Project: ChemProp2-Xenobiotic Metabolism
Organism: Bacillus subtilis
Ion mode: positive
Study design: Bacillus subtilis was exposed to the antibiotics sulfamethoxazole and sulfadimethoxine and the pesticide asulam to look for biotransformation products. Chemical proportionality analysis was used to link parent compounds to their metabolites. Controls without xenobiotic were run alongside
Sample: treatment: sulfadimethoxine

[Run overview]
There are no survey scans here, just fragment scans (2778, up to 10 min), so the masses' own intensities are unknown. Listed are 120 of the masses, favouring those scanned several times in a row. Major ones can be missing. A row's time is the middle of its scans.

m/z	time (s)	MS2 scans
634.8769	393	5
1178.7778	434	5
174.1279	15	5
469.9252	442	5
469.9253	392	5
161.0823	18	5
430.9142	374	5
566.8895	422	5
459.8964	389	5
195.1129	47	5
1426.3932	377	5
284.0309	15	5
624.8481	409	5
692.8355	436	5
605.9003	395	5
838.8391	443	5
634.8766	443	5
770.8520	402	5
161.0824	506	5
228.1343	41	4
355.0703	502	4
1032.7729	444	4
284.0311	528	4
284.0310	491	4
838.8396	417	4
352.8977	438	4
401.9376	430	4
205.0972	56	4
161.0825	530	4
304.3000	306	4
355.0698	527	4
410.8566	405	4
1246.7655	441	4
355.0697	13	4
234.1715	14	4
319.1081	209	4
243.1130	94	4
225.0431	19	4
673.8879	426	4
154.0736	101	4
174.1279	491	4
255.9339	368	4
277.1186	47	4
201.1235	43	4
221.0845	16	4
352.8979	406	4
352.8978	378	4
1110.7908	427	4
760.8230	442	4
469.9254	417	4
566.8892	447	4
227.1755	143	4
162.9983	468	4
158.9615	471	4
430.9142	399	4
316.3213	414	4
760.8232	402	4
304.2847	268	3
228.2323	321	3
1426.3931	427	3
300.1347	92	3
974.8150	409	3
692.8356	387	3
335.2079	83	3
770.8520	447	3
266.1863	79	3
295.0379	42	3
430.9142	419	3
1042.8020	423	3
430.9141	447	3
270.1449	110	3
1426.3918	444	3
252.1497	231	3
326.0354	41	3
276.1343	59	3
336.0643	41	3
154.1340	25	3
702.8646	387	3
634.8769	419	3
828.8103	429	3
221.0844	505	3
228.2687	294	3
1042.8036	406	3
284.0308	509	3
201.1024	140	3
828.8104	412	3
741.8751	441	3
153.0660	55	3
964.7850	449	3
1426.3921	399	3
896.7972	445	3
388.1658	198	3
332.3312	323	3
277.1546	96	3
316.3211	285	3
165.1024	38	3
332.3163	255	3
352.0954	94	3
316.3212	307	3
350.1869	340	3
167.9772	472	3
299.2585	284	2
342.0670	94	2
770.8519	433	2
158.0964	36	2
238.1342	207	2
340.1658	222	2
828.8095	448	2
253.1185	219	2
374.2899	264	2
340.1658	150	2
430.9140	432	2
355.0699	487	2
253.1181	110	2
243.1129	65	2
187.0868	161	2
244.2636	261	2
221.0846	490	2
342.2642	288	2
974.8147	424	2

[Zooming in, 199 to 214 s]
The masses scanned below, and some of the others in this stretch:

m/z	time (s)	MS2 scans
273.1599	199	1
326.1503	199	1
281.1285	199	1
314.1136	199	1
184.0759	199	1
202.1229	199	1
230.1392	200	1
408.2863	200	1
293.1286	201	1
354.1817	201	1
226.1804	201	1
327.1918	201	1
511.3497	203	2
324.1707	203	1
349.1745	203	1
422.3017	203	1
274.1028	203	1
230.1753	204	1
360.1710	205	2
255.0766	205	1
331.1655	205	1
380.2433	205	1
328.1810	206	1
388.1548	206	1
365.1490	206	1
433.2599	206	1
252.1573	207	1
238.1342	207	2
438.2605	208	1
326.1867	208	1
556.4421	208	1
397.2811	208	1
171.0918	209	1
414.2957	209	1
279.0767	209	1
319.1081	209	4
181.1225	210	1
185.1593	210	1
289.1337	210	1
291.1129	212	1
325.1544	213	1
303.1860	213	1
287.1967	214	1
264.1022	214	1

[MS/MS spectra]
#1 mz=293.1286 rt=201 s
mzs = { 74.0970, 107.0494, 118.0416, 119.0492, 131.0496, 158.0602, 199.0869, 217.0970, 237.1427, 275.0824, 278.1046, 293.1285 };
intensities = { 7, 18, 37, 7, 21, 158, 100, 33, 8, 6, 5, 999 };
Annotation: The ion is C18H17N2O2+. (p = 1.00).
Fragment ions:
- 107.0494 = C7H7O+
- 118.0416 = C8H6O+•
- 119.0492 = C8H7O+
- 131.0496 = C9H7O+
- 158.0602 = C10H8NO+
- 199.0869 = C12H11N2O+ (loss of C6H6O)
- 217.0970 = C12H13N2O2+ (loss of C6H4)
- 293.1285 = C18H17N2O2+ precursor

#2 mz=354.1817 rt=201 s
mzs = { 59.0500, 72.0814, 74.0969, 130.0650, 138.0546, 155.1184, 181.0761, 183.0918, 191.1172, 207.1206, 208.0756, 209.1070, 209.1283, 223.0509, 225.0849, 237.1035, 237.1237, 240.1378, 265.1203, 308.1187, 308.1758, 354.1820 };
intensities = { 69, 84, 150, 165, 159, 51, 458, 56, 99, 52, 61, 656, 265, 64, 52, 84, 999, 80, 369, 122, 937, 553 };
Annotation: The ion is C20H24N3O3+. (p = 0.98).
Fragment ions:
- 59.0500 = C3H7O+
- 72.0814 = C4H10N+
- 74.0969 = C4H12N+
- 130.0650 = C9H8N+
- 138.0546 = C7H8NO2+
- 155.1184 = C8H15N2O+
- 181.0761 = C12H9N2+
- 183.0918 = C12H11N2+
- 208.0756 = C14H10NO+
- 209.1070 = C14H13N2+
- 209.1283 = C11H17N2O2+
- 223.0509 = C13H7N2O2+
- 237.1035 = C15H13N2O+
- 237.1237 = C12H17N2O3+
- 308.1758 = C19H22N3O+ (loss of CH2O2)
- 354.1820 = C20H24N3O3+ precursor

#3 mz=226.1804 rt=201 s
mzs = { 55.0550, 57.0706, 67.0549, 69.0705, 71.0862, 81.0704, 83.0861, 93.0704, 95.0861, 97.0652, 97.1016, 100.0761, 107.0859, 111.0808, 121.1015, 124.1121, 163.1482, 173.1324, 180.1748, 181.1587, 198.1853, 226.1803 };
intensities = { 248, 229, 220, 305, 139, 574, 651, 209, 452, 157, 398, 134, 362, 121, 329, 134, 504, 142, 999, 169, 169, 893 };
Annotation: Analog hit: FA 13:1;O2 | [M+H-H2O]+ | delta -0.9840 | +HN -O. 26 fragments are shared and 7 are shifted. Ion formula C13H24NO2+. Probably O replaced by NH (such as acid to amide); the site is not known. Treat the relationship as a lead only.
Fragment ions:
- 55.0550 = C4H7+
- 57.0706 = C4H9+
- 67.0549 = C5H7+
- 69.0705 = C5H9+
- 71.0862 = C5H11+
- 81.0704 = C6H9+
- 83.0861 = C6H11+
- 93.0704 = C7H9+
- 95.0861 = C7H11+
- 97.0652 = C6H9O+
- 97.1016 = C7H13+
- 100.0761 = C5H10NO+
- 107.0859 = C8H11+
- 111.0808 = C7H11O+
- 121.1015 = C9H13+
- 124.1121 = C8H14N+
- 163.1482 = C12H19+ (loss of CH5NO2)
- 180.1748 = C12H22N+ (loss of CH2O2)
- 181.1587 = C12H21O+ (loss of CH3NO)
- 226.1803 = C13H24NO2+ precursor

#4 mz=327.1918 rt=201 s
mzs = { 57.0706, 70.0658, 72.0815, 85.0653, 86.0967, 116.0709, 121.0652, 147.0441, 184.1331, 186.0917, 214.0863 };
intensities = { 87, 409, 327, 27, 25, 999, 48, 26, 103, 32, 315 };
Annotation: Ion C16H27N2O5+, likely [M+H]+ of C16H26N2O5; structure open. (p = 1.00). Class: Carboxylic acids and derivatives.
Fragment ions:
- 57.0706 = C4H9+
- 70.0658 = C4H8N+
- 72.0815 = C4H10N+
- 116.0709 = C5H10NO2+
- 121.0652 = C8H9O+
- 184.1331 = C10H18NO2+
- 214.0863 = C13H12NO2+
Possible structures for C16H26N2O5 [M+H]+ (probability):
- 0.07 CC(C)CC(=O)C(=O)NC(C(=O)N1CCCC1C(=O)O)C(C)C (in silico)
- 0.05 CCC(C)C(=O)C(=O)NC(C(=O)N1CCCC1C(=O)O)C(C)C (in silico)
- 0.88 none of these

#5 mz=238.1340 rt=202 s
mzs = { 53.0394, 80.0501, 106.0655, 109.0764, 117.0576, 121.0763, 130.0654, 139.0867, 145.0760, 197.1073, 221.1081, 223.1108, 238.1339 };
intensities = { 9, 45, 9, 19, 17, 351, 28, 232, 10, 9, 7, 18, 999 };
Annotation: Ion C15H16N3+, likely [M+H]+ of C15H15N3; structure open. (p = 1.00). Class: Indoles and derivatives.
Fragment ions:
- 80.0501 = C5H6N+
- 109.0764 = C6H9N2+
- 121.0763 = C7H9N2+
- 130.0654 = C9H8N+
- 238.1339 = C15H16N3+ precursor
Possible structures for C15H15N3 [M+H]+ (probability):
- 0.08 Cc1cnc(Cc2c[nH]c3ccccc23)c(C)n1 (in silico)
- 0.07 Cc1cnc(C)c(Cc2c[nH]c3ccccc23)n1 (in silico)
- 0.85 none of these

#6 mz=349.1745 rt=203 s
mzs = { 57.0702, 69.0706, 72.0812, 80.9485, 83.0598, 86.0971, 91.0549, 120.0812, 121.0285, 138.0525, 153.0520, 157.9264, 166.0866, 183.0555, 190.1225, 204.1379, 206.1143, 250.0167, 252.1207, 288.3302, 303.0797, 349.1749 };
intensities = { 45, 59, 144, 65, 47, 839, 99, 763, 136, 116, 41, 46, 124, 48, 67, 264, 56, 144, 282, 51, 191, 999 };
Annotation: Comes out with scan 4, and the two masses fit one molecule, C16H26N2O5, as [M+H]+ there and [M+Na]+ here. The ion is then C16H26N2NaO5+.
Fragment ions:
- 57.0702 = C4H9+
- 69.0706 = C5H9+
- 72.0812 = C4H10N+
- 83.0598 = C4H7N2+
- 86.0971 = C5H12N+
- 91.0549 = C7H7+
- 120.0812 = C8H10N+
- 121.0285 = C7H5O2+
- 138.0525 = C5H9NNaO2+
- 153.0520 = C6H10NaO3+
- 166.0866 = C9H12NO2+
- 183.0555 = C11H7N2O+
- 190.1225 = C12H16NO+
- 204.1379 = C13H18NO+
- 252.1207 = C11H19NNaO4+ (loss of C5H7NO)
- 349.1749 = C16H26N2NaO5+ precursor

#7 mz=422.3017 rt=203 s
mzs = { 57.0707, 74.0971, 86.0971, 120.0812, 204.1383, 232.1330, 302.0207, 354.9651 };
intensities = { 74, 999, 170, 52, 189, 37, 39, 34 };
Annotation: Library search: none. No confident formula. By mass alone: 120.0812 C8H10N+, 86.0971 C5H12N+. Often a marker: 86.0971 (leucine or isoleucine immonium); isomers are possible.

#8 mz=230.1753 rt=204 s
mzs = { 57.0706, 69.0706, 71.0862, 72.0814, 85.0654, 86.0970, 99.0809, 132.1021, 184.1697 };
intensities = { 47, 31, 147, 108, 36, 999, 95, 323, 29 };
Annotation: Ion C12H24NO3+, likely [M+H]+ of C12H23NO3; structure open. (p = 0.95). Class: Carboxylic acids and derivatives.
Fragment ions:
- 57.0706 = C4H9+
- 71.0862 = C5H11+
- 72.0814 = C4H10N+
- 86.0970 = C5H12N+
- 99.0809 = C6H11O+
- 132.1021 = C6H14NO2+ (loss of C6H10O)

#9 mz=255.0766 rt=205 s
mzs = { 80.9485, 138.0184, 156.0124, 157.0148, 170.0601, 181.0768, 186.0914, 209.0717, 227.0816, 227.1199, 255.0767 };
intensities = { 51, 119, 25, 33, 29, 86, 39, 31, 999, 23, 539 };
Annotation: Ion C14H11N2O3+, likely [M+H]+ of C14H10N2O3; structure open. (p = 0.97).
Fragment ions:
- 138.0184 = C6H4NO3+
- 181.0768 = C12H9N2+ (loss of C2H2O3)
- 227.0816 = C13H11N2O2+ (loss of CO)
- 255.0767 = C14H11N2O3+ precursor
Possible structures for C14H10N2O3 [M+H]+ (probability):
- 0.15 9H-Pyrido(3,4-b)indole-3-carboxylic acid, 1-acetyl-, CC(=O)c1nc(C(=O)O)cc2c1[nH]c1ccccc12
- 0.05 O=C(O)c1cc2c([nH]c3ccccc32)c(C=CO)n1 (in silico)
- 0.03 5-methyl-4-oxo-1H-1,10-phenanthroline-2-carboxylic acid, Cc1cc2cccnc2c2[nH]c(C(=O)O)cc(=O)c12
- 0.77 none of these

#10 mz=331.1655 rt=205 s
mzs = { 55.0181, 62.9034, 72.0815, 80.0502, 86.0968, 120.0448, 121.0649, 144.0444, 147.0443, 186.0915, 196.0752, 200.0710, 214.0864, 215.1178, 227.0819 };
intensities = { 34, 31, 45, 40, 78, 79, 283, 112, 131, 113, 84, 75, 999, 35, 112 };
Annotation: The ion is C18H23N2O4+. (p = 0.94).
Fragment ions:
- 72.0815 = C4H10N+
- 80.0502 = C5H6N+
- 86.0968 = C5H12N+
- 120.0448 = C7H6NO+
- 121.0649 = C8H9O+
- 144.0444 = C9H6NO+
- 147.0443 = C9H7O2+
- 186.0915 = C12H12NO+
- 196.0752 = C13H10NO+
- 200.0710 = C12H10NO2+
- 214.0864 = C13H12NO2+
- 227.0819 = C13H11N2O2+

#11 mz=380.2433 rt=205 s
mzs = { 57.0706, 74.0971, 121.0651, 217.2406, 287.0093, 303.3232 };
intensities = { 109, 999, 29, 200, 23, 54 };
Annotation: Tentative composition C21H34NO5+. (p = 0.69).
Fragment ions:
- 57.0706 = C4H9+
- 74.0971 = C4H12N+

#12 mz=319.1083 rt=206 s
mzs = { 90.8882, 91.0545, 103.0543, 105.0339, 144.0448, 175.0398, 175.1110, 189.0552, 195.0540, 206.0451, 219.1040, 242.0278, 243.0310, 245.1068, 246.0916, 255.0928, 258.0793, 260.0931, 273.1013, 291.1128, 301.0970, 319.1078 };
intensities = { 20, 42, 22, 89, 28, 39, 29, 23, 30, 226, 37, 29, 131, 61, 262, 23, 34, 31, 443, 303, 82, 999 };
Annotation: Tentative composition C19H15N2O3+.

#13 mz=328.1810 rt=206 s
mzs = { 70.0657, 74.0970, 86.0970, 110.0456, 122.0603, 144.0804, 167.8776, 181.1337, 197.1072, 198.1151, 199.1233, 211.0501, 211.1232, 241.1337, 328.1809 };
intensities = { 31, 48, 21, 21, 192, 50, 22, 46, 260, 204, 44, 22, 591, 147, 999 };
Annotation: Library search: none. Ranked ion formulas (unconfirmed): C22H22N3+ 0.91. If right, neutral C22H21N3, [M+H]+. Under C22H22N3+: assigned ions: 211.1232 C14H15N2+, 199.1233 C13H15N2+, 197.1072 C13H13N2+, 144.0804 C10H10N+, 74.0970 C4H12N+, 70.0657 C4H8N+.

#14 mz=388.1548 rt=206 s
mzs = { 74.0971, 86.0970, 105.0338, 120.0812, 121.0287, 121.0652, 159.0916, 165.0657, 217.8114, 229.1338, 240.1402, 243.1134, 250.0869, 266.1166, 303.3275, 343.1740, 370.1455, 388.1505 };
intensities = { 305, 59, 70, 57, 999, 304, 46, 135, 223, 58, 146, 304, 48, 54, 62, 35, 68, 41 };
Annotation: Tentative composition C24H22NO4+. (p = 0.50).
Fragment ions:
- 74.0971 = C4H12N+
- 86.0970 = C5H12N+
- 105.0338 = C7H5O+
- 120.0812 = C8H10N+
- 121.0287 = C7H5O2+
- 121.0652 = C8H9O+
- 250.0869 = C16H12NO2+
- 370.1455 = C24H20NO3+ (loss of H2O)

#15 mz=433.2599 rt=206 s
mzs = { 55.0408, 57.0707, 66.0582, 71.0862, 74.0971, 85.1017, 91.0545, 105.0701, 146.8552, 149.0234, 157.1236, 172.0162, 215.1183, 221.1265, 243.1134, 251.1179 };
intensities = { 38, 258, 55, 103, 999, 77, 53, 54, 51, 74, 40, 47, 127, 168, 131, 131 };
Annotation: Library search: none. No confident formula. By mass alone: 105.0701 C8H9+, 91.0545 C7H7+, 85.1017 C6H13+, 71.0862 C5H11+.

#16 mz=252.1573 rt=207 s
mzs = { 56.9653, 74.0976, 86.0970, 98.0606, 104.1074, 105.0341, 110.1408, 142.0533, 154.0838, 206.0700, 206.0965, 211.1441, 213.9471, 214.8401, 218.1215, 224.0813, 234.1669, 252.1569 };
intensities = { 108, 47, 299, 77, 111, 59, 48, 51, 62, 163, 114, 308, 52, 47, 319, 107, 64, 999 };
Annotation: Comes out with scan 8, and the two masses fit one molecule, C12H23NO3, as [M+H]+ there and [M+Na]+ here. That would make the ion C12H23NNaO3+.

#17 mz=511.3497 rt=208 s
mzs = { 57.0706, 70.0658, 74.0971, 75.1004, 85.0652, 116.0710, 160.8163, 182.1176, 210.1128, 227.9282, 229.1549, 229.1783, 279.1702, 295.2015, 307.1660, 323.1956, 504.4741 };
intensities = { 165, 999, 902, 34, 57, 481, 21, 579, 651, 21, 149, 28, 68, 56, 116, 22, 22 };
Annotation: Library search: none. No confident formula. By mass alone: 116.0710 C5H10NO2+, 85.0652 C5H9O+.

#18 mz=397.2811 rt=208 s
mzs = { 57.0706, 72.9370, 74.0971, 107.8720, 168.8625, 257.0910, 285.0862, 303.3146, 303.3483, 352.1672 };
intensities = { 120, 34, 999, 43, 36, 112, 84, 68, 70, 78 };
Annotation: Tentatively Celiprolol, CCN(CC)C(=O)Nc1ccc(OCC(O)CNC(C)(C)C)c(C(C)=O)c1 (C20H33N3O4, [M+NH4]+). (p = 0.67).
Fragment ions:
- 57.0706 = C4H9+
- 74.0971 = C4H12N+
Possible structures for C20H33N3O4 [M+NH4]+ (probability):
- 0.67 Celiprolol, CCN(CC)C(=O)Nc1ccc(OCC(O)CNC(C)(C)C)c(C(C)=O)c1
- 0.33 none of these

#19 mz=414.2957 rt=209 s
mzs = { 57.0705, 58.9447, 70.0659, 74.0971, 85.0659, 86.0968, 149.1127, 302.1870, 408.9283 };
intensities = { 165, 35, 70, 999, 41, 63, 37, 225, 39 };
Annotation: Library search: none. No confident formula. By mass alone: 86.0968 C5H12N+, 57.0705 C4H9+.

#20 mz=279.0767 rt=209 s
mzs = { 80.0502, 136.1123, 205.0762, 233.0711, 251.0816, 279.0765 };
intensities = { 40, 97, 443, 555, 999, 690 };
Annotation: Ion C16H11N2O3+, likely [M+H]+ of C16H10N2O3; structure open. (p = 0.98).
Fragment ions:
- 205.0762 = C14H9N2+ (loss of C2H2O3)
- 233.0711 = C15H9N2O+ (loss of CH2O2)
- 251.0816 = C15H11N2O2+ (loss of CO)
- 279.0765 = C16H11N2O3+ precursor
Possible structures for C16H10N2O3 [M+H]+ (probability):
- 0.24 1-(furan-3-yl)-9H-pyrido[3,4-b]indole-3-carboxylic acid, O=C(O)c1cc2c([nH]c3ccccc32)c(-c2ccoc2)n1
- 0.23 Dehydroxymethylflazine, O=C(O)c1cc2c([nH]c3ccccc32)c(-c2ccco2)n1
- 0.04 O=C(O)C(=O)c1c[nH]c2c1ccc1c3ccccc3[nH]c12
- 0.03 11-oxo-5,10-dihydroindolo[3,2-b]quinoline-9-carboxylic acid, O=C(O)c1cccc2c1[nH]c1c(=O)c3ccccc3[nH]c12
- 0.46 none of these

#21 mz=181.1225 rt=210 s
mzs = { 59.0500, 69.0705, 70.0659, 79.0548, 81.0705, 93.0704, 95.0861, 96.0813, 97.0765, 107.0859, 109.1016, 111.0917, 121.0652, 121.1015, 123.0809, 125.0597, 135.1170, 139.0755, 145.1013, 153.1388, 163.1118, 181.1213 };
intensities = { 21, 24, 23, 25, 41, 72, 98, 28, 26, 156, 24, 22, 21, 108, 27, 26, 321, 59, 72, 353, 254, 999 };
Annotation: Tentatively Dihydroactinidiolide, CC1(C)CCCC2(C)OC(=O)C=C12 (C11H16O2, [M+H]+). (p = 0.57). Class: Benzofurans.
Fragment ions:
- 59.0500 = C3H7O+
- 69.0705 = C5H9+
- 79.0548 = C6H7+
- 81.0705 = C6H9+
- 93.0704 = C7H9+ (loss of C4H8O2)
- 95.0861 = C7H11+ (loss of C4H6O2)
- 107.0859 = C8H11+ (loss of C3H6O2)
- 109.1016 = C8H13+ (loss of C3H4O2)
- 121.0652 = C8H9O+ (loss of C3H8O)
- 121.1015 = C9H13+ (loss of C2H4O2)
- 123.0809 = C8H11O+ (loss of C3H6O)
- 125.0597 = C7H9O2+ (loss of C4H8)
- 135.1170 = C10H15+ (loss of CH2O2)
- 139.0755 = C8H11O2+ (loss of C3H6)
- 145.1013 = C11H13+ (loss of 2 H2O)
- 163.1118 = C11H15O+ (loss of H2O)
- 181.1213 = C11H17O2+ precursor
Possible structures for C11H16O2 [M+H]+ (probability):
- 0.57 Dihydroactinidiolide, CC1(C)CCCC2(C)OC(=O)C=C12
- 0.03 2-(3,3-dimethyl-2-bicyclo[2.2.1]heptanylidene)acetic acid, CC1(C)C(=CC(=O)O)C2CCC1C2
- 0.40 none of these

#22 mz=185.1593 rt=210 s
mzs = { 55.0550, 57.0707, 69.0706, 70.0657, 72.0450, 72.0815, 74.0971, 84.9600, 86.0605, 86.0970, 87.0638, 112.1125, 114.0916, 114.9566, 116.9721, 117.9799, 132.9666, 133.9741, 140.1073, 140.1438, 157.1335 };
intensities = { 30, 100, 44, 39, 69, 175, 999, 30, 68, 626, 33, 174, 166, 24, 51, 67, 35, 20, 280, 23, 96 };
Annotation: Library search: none. No confident formula.

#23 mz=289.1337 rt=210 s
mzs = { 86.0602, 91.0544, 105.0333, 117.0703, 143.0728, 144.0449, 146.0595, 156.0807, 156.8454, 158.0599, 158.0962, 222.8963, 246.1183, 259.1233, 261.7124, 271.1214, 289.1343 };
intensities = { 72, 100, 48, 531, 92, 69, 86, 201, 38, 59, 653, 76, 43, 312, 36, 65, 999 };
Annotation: The ion is C19H17N2O+. (p = 0.99).
Fragment ions:
- 86.0602 = C4H8NO+
- 91.0544 = C7H7+
- 105.0333 = C7H5O+
- 117.0703 = C9H9+
- 143.0728 = C10H9N+•
- 144.0449 = C9H6NO+
- 146.0595 = C9H8NO+
- 156.0807 = C11H10N+
- 158.0599 = C10H8NO+
- 158.0962 = C11H12N+
- 259.1233 = C18H15N2+ (loss of CH2O)
- 289.1343 = C19H17N2O+ precursor

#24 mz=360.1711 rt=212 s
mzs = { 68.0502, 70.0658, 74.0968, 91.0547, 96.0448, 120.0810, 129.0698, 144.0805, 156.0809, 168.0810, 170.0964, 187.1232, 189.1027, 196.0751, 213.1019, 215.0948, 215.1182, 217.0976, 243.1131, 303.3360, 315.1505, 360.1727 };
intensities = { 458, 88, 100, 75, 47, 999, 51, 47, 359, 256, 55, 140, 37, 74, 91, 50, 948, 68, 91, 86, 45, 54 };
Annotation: Ion C22H22N3O2+, likely [M+H]+ of C22H21N3O2; structure open. (p = 0.95).
Fragment ions:
- 68.0502 = C4H6N+
- 70.0658 = C4H8N+
- 74.0968 = C4H12N+
- 91.0547 = C7H7+
- 96.0448 = C5H6NO+
- 120.0810 = C8H10N+
- 129.0698 = C10H9+
- 144.0805 = C10H10N+
- 156.0809 = C11H10N+
- 168.0810 = C12H10N+
- 170.0964 = C12H12N+
- 187.1232 = C12H15N2+
- 213.1019 = C13H13N2O+
- 215.1182 = C13H15N2O+
- 217.0976 = C12H13N2O2+
- 243.1131 = C14H15N2O2+
- 315.1505 = C21H19N2O+ (loss of CH3NO)
- 360.1727 = C22H22N3O2+ precursor

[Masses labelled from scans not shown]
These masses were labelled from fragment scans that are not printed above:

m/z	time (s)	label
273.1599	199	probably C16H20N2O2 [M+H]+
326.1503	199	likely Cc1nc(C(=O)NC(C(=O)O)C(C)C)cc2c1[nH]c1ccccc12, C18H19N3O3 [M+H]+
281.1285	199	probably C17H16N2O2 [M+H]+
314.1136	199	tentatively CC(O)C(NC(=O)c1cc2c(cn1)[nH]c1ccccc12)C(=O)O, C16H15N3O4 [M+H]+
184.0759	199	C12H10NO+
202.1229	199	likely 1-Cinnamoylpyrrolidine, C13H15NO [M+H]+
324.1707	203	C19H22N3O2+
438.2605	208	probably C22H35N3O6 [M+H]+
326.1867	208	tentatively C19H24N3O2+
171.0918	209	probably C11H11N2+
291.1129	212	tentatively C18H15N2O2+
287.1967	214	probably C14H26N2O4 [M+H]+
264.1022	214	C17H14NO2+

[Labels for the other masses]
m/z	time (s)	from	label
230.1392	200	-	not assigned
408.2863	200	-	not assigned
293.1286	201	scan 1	C18H17N2O2+
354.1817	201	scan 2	C20H24N3O3+
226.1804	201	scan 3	C13H24NO2+
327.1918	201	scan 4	probably C16H26N2O5 [M+H]+
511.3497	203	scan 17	not assigned
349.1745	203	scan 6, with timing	probably [M+Na]+ of the molecule that gives 327.1918 (C16H26N2O5)
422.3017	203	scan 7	not assigned
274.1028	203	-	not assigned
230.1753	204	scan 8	probably C12H23NO3 [M+H]+
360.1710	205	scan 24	probably C22H21N3O2 [M+H]+
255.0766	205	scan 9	probably C14H10N2O3 [M+H]+
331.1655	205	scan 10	C18H23N2O4+
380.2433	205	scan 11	tentatively C21H34NO5+
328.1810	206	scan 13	not assigned
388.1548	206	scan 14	tentatively C24H22NO4+
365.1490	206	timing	probably [M+K]+ of the molecule that gives 327.1918 (C16H26N2O5)
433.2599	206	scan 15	not assigned
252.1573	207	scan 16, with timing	probably [M+Na]+ of the molecule that gives 230.1753 (C12H23NO3)
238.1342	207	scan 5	probably C15H15N3 [M+H]+
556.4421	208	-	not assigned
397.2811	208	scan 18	tentatively Celiprolol, C20H33N3O4 [M+NH4]+
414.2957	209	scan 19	not assigned
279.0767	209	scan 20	probably C16H10N2O3 [M+H]+
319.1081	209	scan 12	tentatively C19H15N2O3+
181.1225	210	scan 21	tentatively Dihydroactinidiolide, C11H16O2 [M+H]+
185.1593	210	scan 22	not assigned
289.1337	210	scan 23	C19H17N2O+
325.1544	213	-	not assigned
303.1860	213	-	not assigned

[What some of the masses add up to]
- At 201 s, 3 masses probably come from one molecule, C16H26N2O5: 327.1918 [M+H]+, 349.1745 [M+Na]+ and 365.1490 [M+K]+.
- At 204 s, 2 masses probably come from one molecule, C12H23NO3: 230.1753 [M+H]+ and 252.1573 [M+Na]+.